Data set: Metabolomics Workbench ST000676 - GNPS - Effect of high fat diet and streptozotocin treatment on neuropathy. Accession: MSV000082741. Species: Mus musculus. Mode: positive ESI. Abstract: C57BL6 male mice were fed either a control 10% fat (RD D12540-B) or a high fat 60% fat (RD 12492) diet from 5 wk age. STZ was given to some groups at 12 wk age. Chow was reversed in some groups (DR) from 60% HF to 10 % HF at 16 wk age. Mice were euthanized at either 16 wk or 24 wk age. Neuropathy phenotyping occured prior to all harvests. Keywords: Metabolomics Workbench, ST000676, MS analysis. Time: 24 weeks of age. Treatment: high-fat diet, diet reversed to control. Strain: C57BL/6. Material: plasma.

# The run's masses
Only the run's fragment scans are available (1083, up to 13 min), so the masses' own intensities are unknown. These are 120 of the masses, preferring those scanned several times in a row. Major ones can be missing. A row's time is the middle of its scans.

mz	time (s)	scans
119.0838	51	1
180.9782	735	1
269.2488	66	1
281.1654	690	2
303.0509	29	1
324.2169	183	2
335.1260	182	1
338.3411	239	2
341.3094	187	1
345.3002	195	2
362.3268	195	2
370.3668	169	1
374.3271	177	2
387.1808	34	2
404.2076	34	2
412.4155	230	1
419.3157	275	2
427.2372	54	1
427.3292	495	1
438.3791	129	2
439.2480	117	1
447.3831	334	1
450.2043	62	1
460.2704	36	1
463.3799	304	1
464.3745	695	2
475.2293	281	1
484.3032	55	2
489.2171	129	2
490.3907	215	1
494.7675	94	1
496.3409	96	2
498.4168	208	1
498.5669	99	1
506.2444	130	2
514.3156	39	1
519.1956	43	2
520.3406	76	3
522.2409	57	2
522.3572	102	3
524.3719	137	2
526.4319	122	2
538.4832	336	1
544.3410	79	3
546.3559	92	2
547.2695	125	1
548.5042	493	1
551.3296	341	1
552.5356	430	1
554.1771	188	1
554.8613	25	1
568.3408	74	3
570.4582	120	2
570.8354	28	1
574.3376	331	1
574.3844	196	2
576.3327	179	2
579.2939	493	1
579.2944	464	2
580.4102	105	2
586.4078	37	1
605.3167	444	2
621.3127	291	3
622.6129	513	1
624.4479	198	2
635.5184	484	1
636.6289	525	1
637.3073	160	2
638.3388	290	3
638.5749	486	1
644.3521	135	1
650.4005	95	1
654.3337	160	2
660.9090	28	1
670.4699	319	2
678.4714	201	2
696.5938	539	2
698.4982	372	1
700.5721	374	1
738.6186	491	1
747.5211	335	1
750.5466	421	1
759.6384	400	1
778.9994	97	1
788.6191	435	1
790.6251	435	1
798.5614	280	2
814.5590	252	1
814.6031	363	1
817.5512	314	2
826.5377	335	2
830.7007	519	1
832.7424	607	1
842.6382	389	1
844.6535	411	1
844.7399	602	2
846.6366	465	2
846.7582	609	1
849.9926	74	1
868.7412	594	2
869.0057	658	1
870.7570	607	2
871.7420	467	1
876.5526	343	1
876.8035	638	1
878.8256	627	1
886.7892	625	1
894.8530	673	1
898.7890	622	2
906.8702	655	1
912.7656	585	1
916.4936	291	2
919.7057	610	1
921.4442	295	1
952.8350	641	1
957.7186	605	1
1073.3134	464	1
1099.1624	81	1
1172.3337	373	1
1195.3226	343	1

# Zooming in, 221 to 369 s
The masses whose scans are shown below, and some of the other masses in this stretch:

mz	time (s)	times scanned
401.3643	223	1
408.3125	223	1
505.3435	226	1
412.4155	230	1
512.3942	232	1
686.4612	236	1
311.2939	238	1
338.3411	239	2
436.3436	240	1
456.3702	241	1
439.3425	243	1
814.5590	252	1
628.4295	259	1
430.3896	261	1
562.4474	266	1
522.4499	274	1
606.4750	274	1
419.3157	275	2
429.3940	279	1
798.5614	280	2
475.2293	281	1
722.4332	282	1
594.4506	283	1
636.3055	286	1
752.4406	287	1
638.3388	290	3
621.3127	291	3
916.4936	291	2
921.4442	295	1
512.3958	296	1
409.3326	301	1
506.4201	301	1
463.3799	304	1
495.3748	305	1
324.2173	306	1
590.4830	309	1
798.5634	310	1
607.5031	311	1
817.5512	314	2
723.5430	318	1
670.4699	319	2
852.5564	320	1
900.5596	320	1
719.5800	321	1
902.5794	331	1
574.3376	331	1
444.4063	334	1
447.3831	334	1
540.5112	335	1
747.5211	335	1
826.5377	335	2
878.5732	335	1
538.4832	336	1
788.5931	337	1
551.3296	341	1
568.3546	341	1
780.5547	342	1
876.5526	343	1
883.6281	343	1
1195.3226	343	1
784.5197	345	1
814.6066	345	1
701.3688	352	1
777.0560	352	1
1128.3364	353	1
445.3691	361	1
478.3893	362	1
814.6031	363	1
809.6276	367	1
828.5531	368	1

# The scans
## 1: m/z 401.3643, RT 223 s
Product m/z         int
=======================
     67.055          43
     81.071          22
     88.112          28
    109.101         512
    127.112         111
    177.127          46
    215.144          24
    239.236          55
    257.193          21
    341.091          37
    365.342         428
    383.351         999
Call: Peaks explained: 383.351 C24H47O3+, 365.342 C24H45O2+, 127.112 C8H15O+, 109.101 C8H13+. Likely formula C24H48O4 ([M+H]+, ion C24H49O4+). Likely class: Fatty Acyls.

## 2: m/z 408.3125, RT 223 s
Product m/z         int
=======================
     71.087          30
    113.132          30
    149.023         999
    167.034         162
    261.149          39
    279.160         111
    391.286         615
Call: Fragment formulas: 391.286 C24H39O4+, 149.023 C8H5O3+. Likely formula C24H38O4 ([M+NH4]+, ion C24H42NO4+). Likely class: Benzene and substituted derivatives.

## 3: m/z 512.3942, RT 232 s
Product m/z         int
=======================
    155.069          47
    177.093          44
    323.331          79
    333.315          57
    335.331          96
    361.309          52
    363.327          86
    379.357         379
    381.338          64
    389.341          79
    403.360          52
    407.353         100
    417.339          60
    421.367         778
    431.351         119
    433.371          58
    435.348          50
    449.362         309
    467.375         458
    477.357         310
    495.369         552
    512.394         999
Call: Assigned product ions: 495.369 C29H51O6+, 421.367 C27H49O3+. Likely formula C29H50O6 ([M+NH4]+, ion C29H54NO6+).

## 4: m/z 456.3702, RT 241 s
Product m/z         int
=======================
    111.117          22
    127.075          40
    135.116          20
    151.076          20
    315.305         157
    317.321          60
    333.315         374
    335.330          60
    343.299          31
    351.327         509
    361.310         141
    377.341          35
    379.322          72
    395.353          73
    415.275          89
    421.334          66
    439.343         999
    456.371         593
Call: Assigned ions: 439.343 C26H47O5+, 351.327 C23H43O2+, 333.315 C23H41O+. Likely formula C26H46O5 ([M+NH4]+, ion C26H50NO5+). Likely class: Fatty Acyls.
Chance of each structure for C26H46O5 [M+NH4]+: CCCCCCCCCCCCCCCCCC=C1CC(CO)(COC(C)=O)OC1=O (0.46); other (0.54)

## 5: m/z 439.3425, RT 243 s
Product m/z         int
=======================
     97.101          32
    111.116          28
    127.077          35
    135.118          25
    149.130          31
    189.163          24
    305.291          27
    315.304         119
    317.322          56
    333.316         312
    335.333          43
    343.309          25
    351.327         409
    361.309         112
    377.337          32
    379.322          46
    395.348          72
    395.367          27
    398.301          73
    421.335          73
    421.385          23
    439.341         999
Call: Comes out with scan 4, and the two masses fit one molecule, C26H46O5, as [M+NH4]+ there and [M+H]+ here. So this ion is probably C26H47O5+.

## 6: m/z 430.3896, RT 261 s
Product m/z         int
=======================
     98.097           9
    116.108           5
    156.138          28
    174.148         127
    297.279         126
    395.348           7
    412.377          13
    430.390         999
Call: Fragments: 412.377 C25H50NO3+, 297.279 C19H37O2+, 174.148 C9H20NO2+, 156.138 C9H18NO+, 98.097 C6H12N+. Likely formula C25H51NO4 ([M+H]+, ion C25H52NO4+). Likely class: Fatty Acyls.
Chance of each structure for C25H51NO4 [M+H]+: CCCCCCCCCCCCCCCC(=O)OC(C)CN(CC(C)O)CC(C)O (in silico) (0.17); other (0.83)

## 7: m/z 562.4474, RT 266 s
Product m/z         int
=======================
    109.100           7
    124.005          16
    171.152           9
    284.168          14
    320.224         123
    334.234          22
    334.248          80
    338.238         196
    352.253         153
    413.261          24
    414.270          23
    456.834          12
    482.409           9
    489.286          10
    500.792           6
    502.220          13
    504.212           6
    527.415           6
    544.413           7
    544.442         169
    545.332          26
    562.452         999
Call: Assigned product ions: 544.442 C31H62NO4S+, 338.238 C16H36NO4S+. Likely formula C31H63NO5S ([M+H]+, ion C31H64NO5S+). Likely class: Fatty Acyls.
Chance of each structure for C31H63NO5S [M+H]+: 3-hydroxy-2-(tetradecanoylamino)heptadecane-1-sulfonic acid, CCCCCCCCCCCCCCC(O)C(CS(=O)(=O)O)NC(=O)CCCCCCCCCCCCC (0.25); 3-hydroxy-2-(pentadecanoylamino)hexadecane-1-sulfonic acid, CCCCCCCCCCCCCCC(=O)NC(CS(=O)(=O)O)C(O)CCCCCCCCCCCCC (0.16); other (0.59)

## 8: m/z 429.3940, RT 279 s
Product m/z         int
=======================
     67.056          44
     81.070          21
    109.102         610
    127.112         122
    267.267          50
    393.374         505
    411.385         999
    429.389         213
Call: Fragment formulas: 411.385 C26H51O3+, 109.102 C8H13+. Likely formula C26H52O4 ([M+H]+, ion C26H53O4+). Likely class: Fatty Acyls.

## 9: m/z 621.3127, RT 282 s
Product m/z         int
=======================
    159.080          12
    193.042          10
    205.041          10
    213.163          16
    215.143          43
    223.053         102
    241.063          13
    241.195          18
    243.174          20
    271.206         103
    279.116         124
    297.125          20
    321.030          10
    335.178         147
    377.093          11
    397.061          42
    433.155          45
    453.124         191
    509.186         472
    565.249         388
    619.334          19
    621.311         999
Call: Peaks explained: 565.249 C29H43O7P2+, 509.186 C25H35O7P2+, 453.124 C21H27O7P2+, 433.155 C19H31O7P2+, 271.206 C19H27O+, 223.053 C11H12O3P+. Likely formula C33H50O7P2 ([M+H]+, ion C33H51O7P2+). Likely class: Benzene and substituted derivatives.

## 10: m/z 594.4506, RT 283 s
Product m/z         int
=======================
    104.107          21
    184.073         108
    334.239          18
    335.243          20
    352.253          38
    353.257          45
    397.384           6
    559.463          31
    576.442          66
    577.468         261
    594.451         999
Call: Fragment formulas: 576.442 C31H63NO6P+, 184.073 C5H15NO4P+, 104.107 C5H14NO+. Lipid: LPC 23:0 (C31H64NO7P, [M+H]+). Branching and the place of the chain on the backbone are not determined.

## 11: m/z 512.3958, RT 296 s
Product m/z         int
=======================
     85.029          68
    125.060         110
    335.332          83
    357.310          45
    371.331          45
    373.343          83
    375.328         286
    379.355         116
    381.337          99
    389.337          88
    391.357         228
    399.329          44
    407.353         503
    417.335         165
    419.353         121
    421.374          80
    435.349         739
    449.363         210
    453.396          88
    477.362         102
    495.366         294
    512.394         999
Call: Fragments: 495.366 C29H51O6+, 435.349 C27H47O4+, 407.353 C26H47O3+, 375.328 C25H43O2+. Likely formula C29H50O6 ([M+NH4]+, ion C29H54NO6+).

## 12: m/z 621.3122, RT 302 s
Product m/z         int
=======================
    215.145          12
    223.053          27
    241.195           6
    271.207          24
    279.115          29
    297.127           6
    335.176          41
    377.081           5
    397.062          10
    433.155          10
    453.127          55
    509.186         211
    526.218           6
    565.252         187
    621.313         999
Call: Assigned ions: 565.252 C29H43O7P2+, 509.186 C25H35O7P2+. Likely formula C33H50O7P2 ([M+H]+, ion C33H51O7P2+). Likely class: Benzene and substituted derivatives.

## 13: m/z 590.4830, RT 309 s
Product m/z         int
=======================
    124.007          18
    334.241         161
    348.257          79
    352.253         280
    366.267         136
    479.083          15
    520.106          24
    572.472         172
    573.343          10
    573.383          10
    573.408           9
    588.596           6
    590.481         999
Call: Likely formula C33H67NO5S ([M+H]+, ion C33H68NO5S+). Likely class: Fatty Acyls.
Chance of each structure for C33H67NO5S [M+H]+: 2-(hexadecanoylamino)-3-hydroxyheptadecane-1-sulfonic acid, CCCCCCCCCCCCCCCC(=O)NC(CS(=O)(=O)O)C(O)CCCCCCCCCCCCCC (0.46); CC(C)CCCCCCCCCCCCC(=O)NC(CS(=O)(=O)O)C(O)CCCCCCCCCCCC(C)C (in silico) (0.04); other (0.50)

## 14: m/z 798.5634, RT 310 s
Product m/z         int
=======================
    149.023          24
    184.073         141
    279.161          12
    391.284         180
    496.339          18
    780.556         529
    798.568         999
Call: Assigned product ions: 780.556 C44H79NO8P+, 391.284 C24H39O4+, 184.073 C5H15NO4P+, 149.023 C8H5O3+. Likely formula C44H80NO9P ([M+H]+, ion C44H81NO9P+). Likely class: Glycerophospholipids.

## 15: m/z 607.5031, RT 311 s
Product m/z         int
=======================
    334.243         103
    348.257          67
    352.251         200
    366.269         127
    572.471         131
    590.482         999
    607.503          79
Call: Likely formula C33H67NO5S ([M+NH4]+, ion C33H71N2O5S+). Likely class: Fatty Acyls.

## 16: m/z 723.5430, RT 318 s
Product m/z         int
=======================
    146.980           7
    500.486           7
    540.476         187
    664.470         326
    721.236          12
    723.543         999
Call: Likely formula C39H77N2O6P ([M+Na]+, ion C39H77N2NaO6P+). Likely class: Sphingolipids.

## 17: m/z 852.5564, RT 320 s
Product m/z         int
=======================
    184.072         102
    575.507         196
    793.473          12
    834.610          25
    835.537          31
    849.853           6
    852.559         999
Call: Fragments: 835.537 C43H80O13P+, 184.072 C5H15NO4P+. The ion is C43H83NO13P+. Likely class: Glycerophospholipids.

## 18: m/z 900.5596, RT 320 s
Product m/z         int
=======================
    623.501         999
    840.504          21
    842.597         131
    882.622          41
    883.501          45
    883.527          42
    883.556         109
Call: Level 3: PI 38:6 | C47H79O13P | [M+NH4]+. Sum composition; the individual chains are not resolved.

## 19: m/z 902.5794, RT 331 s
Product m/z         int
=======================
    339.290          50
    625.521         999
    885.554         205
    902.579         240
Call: Assigned product ions: 885.554 C47H82O13P+, 625.521 C41H69O4+, 339.290 C21H39O3+. Likely formula C47H81O13P ([M+NH4]+, ion C47H85NO13P+). Likely class: Glycerophospholipids.

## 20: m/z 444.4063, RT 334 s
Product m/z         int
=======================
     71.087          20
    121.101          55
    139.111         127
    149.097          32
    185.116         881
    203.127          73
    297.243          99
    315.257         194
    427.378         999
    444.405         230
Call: Peaks explained: 427.378 C26H51O4+, 185.116 C10H17O3+, 139.111 C9H15O+. The ion is C26H54NO4+. Likely class: Fatty Acyls.

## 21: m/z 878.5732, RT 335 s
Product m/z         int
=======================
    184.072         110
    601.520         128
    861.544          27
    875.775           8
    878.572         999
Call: Peaks explained: 861.544 C45H82O13P+, 601.520 C39H69O4+, 184.072 C5H15NO4P+. The ion is C45H85NO13P+. Likely class: Glycerophospholipids.

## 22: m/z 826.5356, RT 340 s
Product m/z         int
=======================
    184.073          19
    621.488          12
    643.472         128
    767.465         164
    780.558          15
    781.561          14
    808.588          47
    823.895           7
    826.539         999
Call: Likely formula C46H78NO8P ([M+Na]+, ion C46H78NNaO8P+). Likely class: Glycerophospholipids.

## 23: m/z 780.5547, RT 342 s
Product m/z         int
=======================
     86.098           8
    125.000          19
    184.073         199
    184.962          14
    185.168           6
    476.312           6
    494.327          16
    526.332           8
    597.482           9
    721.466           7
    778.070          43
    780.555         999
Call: Fragment formulas: 494.327 C24H49NO7P+, 184.073 C5H15NO4P+, 125.000 C2H6O4P+. [M+H]+ of PC 36:5, C44H78NO8P (rule-based lipid annotation).

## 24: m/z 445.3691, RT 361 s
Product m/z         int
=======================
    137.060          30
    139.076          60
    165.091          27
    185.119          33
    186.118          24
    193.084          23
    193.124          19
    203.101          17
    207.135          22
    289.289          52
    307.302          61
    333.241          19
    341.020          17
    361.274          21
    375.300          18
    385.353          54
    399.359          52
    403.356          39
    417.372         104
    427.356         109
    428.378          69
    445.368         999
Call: Precursor loses H2O to 427.356, CO to 417.372, C2H2O to 403.356. The ion is C29H49O3+. This scan alone may not settle the call.
Chance of each structure for C29H48O3 [M+H]+: CC(=CCC1=C(C)C(=O)C2(C)OC2(C)C1=O)CCCC(C)CCCC(C)CCCC(C)C (0.07); Cc1c(C)c2c(c(C=O)c1O)CCC(C)(CCCC(C)CCCC(C)CCCC(C)C)O2 (0.03); other (0.90)

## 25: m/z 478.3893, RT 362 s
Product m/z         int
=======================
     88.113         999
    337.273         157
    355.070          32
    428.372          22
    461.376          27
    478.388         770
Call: The ion is C29H52NO4+. This scan alone may not settle the call.

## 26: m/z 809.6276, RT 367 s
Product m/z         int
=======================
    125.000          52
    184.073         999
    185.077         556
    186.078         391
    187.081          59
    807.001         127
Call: Best ion formula, uncertain: C47H87NO7P+. The selected precursor is its M+1 isotope peak.

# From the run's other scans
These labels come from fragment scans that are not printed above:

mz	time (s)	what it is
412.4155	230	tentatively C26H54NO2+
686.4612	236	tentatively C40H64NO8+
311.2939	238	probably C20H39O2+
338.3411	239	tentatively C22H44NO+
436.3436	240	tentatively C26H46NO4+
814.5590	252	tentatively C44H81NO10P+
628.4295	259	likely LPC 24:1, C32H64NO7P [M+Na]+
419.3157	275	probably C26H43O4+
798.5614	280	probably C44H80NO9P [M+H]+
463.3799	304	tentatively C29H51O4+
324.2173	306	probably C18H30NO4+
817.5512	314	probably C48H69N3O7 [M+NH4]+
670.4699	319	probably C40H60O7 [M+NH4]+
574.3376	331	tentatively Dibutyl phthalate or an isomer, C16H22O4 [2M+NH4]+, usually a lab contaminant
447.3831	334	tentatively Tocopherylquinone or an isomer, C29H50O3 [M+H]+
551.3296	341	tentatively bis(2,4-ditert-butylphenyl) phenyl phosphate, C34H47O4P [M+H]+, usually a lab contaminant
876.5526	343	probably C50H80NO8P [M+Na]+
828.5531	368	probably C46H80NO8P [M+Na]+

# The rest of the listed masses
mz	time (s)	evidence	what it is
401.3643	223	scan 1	probably C24H48O4 [M+H]+
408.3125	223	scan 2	probably C24H38O4 [M+NH4]+
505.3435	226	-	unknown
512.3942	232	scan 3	probably C29H50O6 [M+NH4]+
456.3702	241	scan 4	probably C26H46O5 [M+NH4]+
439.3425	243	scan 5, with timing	probably [M+H]+ of the molecule that gives 456.3702 (C26H46O5)
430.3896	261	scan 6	probably C25H51NO4 [M+H]+
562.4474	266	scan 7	probably C31H63NO5S [M+H]+
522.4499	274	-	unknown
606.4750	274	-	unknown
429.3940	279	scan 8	probably C26H52O4 [M+H]+
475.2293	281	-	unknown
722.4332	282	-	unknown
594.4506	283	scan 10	LPC 23:0, C31H64NO7P [M+H]+
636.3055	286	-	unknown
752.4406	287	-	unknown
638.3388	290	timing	probably [M+NH4]+ of the molecule that gives 621.3127 (C33H50O7P2)
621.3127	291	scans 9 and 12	probably C33H50O7P2 [M+H]+
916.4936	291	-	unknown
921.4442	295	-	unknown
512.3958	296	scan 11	probably C29H50O6 [M+NH4]+
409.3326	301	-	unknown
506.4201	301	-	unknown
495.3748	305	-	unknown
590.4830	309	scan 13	probably C33H67NO5S [M+H]+
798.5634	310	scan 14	probably C44H80NO9P [M+H]+
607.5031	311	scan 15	probably C33H67NO5S [M+NH4]+
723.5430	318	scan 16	probably C39H77N2O6P [M+Na]+
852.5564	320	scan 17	C43H83NO13P+
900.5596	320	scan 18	PI 38:6, C47H79O13P [M+NH4]+
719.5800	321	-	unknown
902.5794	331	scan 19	probably C47H81O13P [M+NH4]+
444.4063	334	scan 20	C26H54NO4+
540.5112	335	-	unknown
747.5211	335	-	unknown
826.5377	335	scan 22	probably C46H78NO8P [M+Na]+
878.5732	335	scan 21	C45H85NO13P+
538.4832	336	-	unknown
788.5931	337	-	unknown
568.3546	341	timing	probably [M+NH4]+ of the molecule that gives 551.3296 (tentatively bis(2,4-ditert-butylphenyl) phenyl phosphate), usually a lab contaminant
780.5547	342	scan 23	PC 36:5, C44H78NO8P [M+H]+
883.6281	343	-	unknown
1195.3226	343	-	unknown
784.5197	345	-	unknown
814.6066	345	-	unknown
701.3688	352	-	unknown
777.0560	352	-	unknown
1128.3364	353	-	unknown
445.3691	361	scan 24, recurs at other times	probably C29H49O3+ (perhaps background, or a peak's tail)
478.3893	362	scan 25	probably C29H52NO4+
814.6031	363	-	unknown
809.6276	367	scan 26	perhaps an isotope peak of C47H87NO7P+

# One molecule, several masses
- At 241 s, 2 masses probably come from one molecule, C26H46O5: 456.3702 [M+NH4]+ and 439.3425 [M+H]+.
- At 291 s, 2 masses probably come from one molecule, C33H50O7P2: 621.3127 [M+H]+ and 638.3388 [M+NH4]+.
- At 341 s, 2 masses probably come from one molecule, tentatively bis(2,4-ditert-butylphenyl) phenyl phosphate (C34H47O4P), usually a lab contaminant: 551.3296 [M+H]+ and 568.3546 [M+NH4]+.